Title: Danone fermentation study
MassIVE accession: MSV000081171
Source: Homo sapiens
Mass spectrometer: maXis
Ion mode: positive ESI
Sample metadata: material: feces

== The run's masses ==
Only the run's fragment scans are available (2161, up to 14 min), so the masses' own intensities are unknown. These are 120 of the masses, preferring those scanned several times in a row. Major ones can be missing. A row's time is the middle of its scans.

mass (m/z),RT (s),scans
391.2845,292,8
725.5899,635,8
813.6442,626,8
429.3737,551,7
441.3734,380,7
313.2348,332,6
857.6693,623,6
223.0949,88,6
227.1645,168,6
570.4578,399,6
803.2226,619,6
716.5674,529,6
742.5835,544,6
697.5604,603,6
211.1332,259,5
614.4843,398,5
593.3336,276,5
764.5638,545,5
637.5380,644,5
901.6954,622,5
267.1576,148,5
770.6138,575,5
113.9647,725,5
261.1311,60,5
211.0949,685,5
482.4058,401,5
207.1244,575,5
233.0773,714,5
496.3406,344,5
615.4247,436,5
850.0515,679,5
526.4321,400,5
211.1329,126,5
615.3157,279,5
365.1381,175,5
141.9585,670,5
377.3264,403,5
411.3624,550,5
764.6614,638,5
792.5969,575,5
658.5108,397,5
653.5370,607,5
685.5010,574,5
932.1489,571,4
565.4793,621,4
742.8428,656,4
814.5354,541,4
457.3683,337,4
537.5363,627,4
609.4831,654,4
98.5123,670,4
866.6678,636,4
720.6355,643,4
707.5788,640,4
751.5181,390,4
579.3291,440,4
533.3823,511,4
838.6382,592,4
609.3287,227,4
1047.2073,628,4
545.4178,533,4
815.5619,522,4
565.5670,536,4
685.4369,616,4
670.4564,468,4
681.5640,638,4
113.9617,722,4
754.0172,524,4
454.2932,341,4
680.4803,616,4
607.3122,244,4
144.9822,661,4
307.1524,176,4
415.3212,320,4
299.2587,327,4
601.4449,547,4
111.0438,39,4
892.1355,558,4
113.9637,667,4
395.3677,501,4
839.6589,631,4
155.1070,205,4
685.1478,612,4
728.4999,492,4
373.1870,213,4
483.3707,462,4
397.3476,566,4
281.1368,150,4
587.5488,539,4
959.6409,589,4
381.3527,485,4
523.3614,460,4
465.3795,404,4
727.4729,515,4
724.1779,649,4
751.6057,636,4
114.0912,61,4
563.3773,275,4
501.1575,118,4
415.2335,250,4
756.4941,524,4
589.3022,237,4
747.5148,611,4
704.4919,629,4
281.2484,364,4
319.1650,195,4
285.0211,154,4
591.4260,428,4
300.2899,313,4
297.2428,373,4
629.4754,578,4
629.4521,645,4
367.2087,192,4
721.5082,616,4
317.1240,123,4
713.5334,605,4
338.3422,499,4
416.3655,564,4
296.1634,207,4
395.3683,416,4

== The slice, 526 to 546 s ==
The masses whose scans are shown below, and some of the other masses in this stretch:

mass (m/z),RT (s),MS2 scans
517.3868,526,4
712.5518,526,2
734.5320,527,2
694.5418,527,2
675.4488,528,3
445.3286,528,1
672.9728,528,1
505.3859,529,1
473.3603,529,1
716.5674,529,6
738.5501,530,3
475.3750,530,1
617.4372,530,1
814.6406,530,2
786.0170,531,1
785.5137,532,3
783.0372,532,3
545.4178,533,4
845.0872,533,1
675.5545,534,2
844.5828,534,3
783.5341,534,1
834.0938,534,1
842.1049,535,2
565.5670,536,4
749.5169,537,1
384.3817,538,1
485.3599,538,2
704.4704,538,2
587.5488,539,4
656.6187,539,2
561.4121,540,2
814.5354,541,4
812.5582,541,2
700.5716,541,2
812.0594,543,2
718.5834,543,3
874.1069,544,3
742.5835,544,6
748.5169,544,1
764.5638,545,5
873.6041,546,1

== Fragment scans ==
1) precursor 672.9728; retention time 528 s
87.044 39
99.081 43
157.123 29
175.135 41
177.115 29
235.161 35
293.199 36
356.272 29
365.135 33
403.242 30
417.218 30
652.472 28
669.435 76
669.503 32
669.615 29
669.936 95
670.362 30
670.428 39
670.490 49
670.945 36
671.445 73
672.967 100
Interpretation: By mass alone: 157.123 C9H17O2+, 99.081 C6H11O+, 87.044 C4H7O2+. No confident formula. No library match.

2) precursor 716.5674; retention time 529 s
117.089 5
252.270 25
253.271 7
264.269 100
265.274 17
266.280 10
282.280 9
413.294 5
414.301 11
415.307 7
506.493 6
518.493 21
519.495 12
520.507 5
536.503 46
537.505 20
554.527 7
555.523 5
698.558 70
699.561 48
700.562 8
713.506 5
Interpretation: C40H78NO9+; most likely C40H77NO9 as [M+H]+. No structure assigned. Confidence 0.95.
Peak assignments: 264.269: C18H34N+; 282.280: C18H36NO+; 415.307: C23H43O6+; 506.493: C33H64NO2+; 518.493: C34H64NO2+ (loss of C6H14O7); 519.495: C38H63+; 536.503: C34H66NO3+ (loss of C6H12O6); 698.558: C40H76NO8+ (loss of H2O)

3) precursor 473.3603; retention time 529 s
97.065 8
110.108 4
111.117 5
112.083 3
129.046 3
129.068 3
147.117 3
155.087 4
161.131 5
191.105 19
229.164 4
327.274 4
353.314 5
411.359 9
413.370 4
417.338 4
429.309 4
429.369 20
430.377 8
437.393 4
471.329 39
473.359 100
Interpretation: Losses from the precursor: CO2 to 429.369. By mass alone: 147.117 C11H15+, 111.117 C8H15+, 97.065 C6H9O+. No confident formula. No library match.

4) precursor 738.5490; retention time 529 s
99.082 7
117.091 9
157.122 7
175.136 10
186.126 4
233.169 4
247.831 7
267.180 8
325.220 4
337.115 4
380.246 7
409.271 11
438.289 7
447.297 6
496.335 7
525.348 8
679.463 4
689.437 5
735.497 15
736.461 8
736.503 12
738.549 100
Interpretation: Appears at about the same time as scan 2, and together they fit one molecule, C40H77NO9, as [M+H]+ there and [M+Na]+ here. So this ion is probably C40H77NNaO9+.

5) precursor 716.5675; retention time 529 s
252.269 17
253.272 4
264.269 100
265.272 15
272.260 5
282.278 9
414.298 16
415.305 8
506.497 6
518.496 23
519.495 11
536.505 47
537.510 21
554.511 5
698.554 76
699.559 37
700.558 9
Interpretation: C40H78NO9+; most likely C40H77NO9 as [M+H]+. No structure assigned. Confidence 0.96.
Peak assignments: 252.269: C17H34N+; 264.269: C18H34N+; 272.260: C16H34NO2+; 415.305: C23H43O6+; 518.496: C34H64NO2+ (loss of C6H14O7); 519.495: C38H63+; 536.505: C34H66NO3+ (loss of C6H12O6); 698.554: C40H76NO8+ (loss of H2O)

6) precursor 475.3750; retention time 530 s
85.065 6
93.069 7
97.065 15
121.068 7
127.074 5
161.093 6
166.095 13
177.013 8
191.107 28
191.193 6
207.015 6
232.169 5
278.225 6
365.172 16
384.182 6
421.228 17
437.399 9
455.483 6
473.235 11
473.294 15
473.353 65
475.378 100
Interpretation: By mass alone: 97.065 C6H9O+, 85.065 C5H9O+. No confident formula. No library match.

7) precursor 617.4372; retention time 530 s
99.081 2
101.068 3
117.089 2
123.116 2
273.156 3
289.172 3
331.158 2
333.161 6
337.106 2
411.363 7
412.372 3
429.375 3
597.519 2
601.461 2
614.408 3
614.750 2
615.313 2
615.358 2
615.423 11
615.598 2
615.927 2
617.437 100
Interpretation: Tentative composition C35H62NaO7+. A better scan would help confirm this.

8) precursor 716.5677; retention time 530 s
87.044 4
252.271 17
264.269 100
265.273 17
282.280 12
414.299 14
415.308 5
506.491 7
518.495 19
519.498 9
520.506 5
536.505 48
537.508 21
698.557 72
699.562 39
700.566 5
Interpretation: C40H78NO9+; most likely C40H77NO9 as [M+H]+. No structure assigned. Confidence 0.97.
Peak assignments: 87.044: C4H7O2+; 264.269: C18H34N+; 282.280: C18H36NO+; 518.495: C34H64NO2+ (loss of C6H14O7); 536.505: C34H66NO3+ (loss of C6H12O6); 698.557: C40H76NO8+ (loss of H2O)

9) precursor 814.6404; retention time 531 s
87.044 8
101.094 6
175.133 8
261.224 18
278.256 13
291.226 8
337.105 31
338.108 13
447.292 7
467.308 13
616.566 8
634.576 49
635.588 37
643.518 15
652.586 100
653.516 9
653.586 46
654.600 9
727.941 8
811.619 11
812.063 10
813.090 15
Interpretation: Probably HexCer 40:2;O4, C46H87NO10, as [M+H]+. Confidence 0.75.
Peak assignments: 87.044: C4H7O2+; 175.133: C9H19O3+; 616.566: C40H74NO3+ (loss of C6H14O7); 634.576: C40H76NO4+ (loss of C6H12O6); 643.518: C37H71O8+ (loss of C9H17NO2); 652.586: C40H78NO5+ (loss of C6H10O5); 653.586: C44H77O3+

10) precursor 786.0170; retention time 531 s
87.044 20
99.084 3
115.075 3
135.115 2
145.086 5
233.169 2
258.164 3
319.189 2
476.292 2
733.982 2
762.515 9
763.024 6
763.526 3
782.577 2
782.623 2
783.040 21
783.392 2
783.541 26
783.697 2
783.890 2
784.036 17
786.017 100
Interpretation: By mass alone: 145.086 C7H13O3+, 87.044 C4H7O2+. No confident formula. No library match.

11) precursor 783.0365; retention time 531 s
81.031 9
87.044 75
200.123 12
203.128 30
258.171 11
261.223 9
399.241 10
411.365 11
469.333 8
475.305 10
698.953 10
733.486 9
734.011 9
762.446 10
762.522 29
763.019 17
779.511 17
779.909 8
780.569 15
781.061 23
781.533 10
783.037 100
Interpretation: By mass alone: 87.044 C4H7O2+. No confident formula. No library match.

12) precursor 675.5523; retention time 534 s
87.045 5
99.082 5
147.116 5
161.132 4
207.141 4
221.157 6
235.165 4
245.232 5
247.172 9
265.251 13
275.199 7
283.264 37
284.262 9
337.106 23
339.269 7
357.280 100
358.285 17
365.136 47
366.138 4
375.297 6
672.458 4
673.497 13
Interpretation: C42H75O6+; most likely C42H74O6 as [M+H]+. No structure assigned. A better scan would help confirm this. Confidence 0.73.
Structure candidates for C42H74O6 [M+H]+, most likely first: CCCCCCC(O)CCCCCCCCCCC(=O)OC1CCC2(C)C(CCC3C2CC(O)C2(C)C(C(C)CCC(=O)O)CCC32)C1 (in silico) (6%); CCCCCCC(O)CCCCCCCCCCC(=O)OC1CCC2(C)C(C1)CC(O)C1C2CCC2(C)C(C(C)CCC(=O)O)CCC12 (in silico) (4%); something else (90%)
Peak assignments: 283.264: C18H35O2+; 339.269: C24H35O+; 357.280: C24H37O2+

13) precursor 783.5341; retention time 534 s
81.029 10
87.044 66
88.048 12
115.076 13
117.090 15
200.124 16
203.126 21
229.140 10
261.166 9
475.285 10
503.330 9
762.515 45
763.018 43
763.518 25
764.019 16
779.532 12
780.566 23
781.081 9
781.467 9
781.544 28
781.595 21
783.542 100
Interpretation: By mass alone: 115.076 C6H11O2+, 87.044 C4H7O2+. No confident formula. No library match.

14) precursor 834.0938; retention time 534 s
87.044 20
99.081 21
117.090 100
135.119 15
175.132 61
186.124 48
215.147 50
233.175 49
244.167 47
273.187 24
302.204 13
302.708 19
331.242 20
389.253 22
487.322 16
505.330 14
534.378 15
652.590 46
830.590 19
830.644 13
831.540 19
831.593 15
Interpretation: By mass alone: 99.081 C6H11O+, 87.044 C4H7O2+. No confident formula. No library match.

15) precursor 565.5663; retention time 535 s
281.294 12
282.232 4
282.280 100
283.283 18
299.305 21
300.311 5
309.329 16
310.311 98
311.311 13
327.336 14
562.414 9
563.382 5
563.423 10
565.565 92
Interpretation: Likely N-[2-(hexadecanoylamino)ethyl]octadecanamide, CCCCCCCCCCCCCCCCCC(=O)NCCNC(=O)CCCCCCCCCCCCCCC or a close isomer (C36H72N2O2, [M+H]+). A better scan would help confirm this. Confidence 0.74.
Peak assignments: 281.294: C18H37N2+; 282.280: C18H36NO+; 310.311: C20H40NO+; 327.336: C20H43N2O+; 565.565: precursor

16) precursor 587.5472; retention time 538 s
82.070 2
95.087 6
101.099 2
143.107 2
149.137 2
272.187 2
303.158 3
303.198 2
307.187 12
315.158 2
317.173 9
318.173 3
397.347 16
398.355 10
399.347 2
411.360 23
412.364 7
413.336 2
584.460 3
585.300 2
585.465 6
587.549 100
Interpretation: Comes out with scan 15, and together they fit one molecule, C36H72N2O2, as [M+H]+ there and [M+Na]+ here. That would make the ion C36H72N2NaO2+.

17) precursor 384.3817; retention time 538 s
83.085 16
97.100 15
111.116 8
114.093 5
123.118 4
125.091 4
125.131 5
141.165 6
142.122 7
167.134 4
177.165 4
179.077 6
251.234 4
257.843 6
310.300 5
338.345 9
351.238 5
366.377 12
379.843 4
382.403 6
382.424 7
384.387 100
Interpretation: By mass alone: 141.165 C10H21+, 123.118 C9H15+, 111.116 C8H15+. No confident formula. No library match.

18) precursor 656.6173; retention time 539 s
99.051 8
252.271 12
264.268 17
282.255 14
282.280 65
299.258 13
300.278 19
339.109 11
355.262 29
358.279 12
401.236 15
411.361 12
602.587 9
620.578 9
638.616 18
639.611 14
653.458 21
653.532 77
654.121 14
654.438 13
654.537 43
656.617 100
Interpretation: Composition C40H82NO5+; not identified further. A better scan would help confirm this.

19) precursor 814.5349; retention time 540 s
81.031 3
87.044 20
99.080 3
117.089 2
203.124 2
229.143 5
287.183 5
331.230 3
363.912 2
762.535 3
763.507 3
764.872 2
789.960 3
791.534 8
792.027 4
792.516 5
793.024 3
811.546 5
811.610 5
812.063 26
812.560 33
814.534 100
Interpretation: By mass alone: 99.080 C6H11O+, 87.044 C4H7O2+. No confident formula. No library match.

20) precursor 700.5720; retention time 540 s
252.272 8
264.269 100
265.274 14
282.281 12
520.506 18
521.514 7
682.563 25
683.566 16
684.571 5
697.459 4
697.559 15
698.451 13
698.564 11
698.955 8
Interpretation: Level 3: HexCer 18:1;O2/16:0 | C40H77NO8 | [M+H]+.
Peak assignments: 264.269: C18H34N+; 682.563: C40H76NO7+ (loss of H2O)

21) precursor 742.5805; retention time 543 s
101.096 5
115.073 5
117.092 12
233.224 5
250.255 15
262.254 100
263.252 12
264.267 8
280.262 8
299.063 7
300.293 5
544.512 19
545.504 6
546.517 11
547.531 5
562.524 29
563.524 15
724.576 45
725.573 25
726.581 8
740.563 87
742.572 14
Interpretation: C42H80NO9+; most likely C42H79NO9 as [M+H]+. No structure assigned. A better scan would help confirm this. Confidence 0.75.
Peak assignments: 101.096: C6H13O+; 117.092: C6H13O2+; 262.254: C18H32N+; 544.512: C36H66NO2+ (loss of C6H14O7); 546.517: C40H66+•; 724.576: C42H78NO8+ (loss of H2O)

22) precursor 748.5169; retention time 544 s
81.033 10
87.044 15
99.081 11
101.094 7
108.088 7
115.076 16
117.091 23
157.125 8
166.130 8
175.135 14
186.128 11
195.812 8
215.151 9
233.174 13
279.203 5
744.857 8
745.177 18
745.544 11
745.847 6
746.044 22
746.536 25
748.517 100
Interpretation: By mass alone: 117.091 C6H13O2+, 99.081 C6H11O+, 87.044 C4H7O2+. No confident formula. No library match.

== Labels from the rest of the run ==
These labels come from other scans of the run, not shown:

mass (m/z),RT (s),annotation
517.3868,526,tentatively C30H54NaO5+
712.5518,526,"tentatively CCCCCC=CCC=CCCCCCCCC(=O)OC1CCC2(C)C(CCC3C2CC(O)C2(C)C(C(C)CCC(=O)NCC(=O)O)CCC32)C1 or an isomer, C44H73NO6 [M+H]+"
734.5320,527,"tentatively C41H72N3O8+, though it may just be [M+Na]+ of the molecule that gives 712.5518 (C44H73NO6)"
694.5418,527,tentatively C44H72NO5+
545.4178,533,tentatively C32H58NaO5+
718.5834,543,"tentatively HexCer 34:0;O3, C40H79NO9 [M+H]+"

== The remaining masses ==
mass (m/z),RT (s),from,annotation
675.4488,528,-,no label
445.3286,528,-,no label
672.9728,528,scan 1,no label
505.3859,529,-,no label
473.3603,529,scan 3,no label
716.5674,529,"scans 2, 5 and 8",probably C40H77NO9 [M+H]+
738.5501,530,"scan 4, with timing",probably [M+Na]+ of the molecule that gives 716.5674 (C40H77NO9)
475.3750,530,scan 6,no label
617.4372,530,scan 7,tentatively C35H62NaO7+
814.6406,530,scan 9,"likely HexCer 40:2;O4, C46H87NO10 [M+H]+"
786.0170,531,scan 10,no label
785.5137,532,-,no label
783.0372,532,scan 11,no label
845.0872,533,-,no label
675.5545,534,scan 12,probably C42H74O6 [M+H]+
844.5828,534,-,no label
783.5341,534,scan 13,no label
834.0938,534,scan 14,no label
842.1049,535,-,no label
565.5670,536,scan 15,"likely N-[2-(hexadecanoylamino)ethyl]octadecanamide or an isomer, C36H72N2O2 [M+H]+, usually a lab contaminant"
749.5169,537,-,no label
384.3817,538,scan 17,no label
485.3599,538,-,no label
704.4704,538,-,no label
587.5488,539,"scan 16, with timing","probably [M+Na]+ of the molecule that gives 565.5670 (likely N-[2-(hexadecanoylamino)ethyl]octadecanamide or an isomer), usually a lab contaminant"
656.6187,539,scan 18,probably C40H82NO5+
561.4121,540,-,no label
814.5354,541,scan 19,no label
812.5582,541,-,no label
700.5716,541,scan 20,"HexCer 18:1;O2/16:0, C40H77NO8 [M+H]+"
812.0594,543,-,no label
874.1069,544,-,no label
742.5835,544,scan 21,probably C42H79NO9 [M+H]+
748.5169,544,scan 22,no label
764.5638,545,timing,probably [M+Na]+ of the molecule that gives 742.5835 (C42H79NO9)
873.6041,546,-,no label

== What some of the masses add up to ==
- At 529 s, 2 masses probably come from one molecule, C40H77NO9: 716.5674 [M+H]+ and 738.5501 [M+Na]+.
- At 536 s, 2 masses probably come from one molecule, likely N-[2-(hexadecanoylamino)ethyl]octadecanamide or an isomer (C36H72N2O2), usually a lab contaminant: 565.5670 [M+H]+ and 587.5488 [M+Na]+.
- At 544 s, 2 masses probably come from one molecule, C42H79NO9: 742.5835 [M+H]+ and 764.5638 [M+Na]+.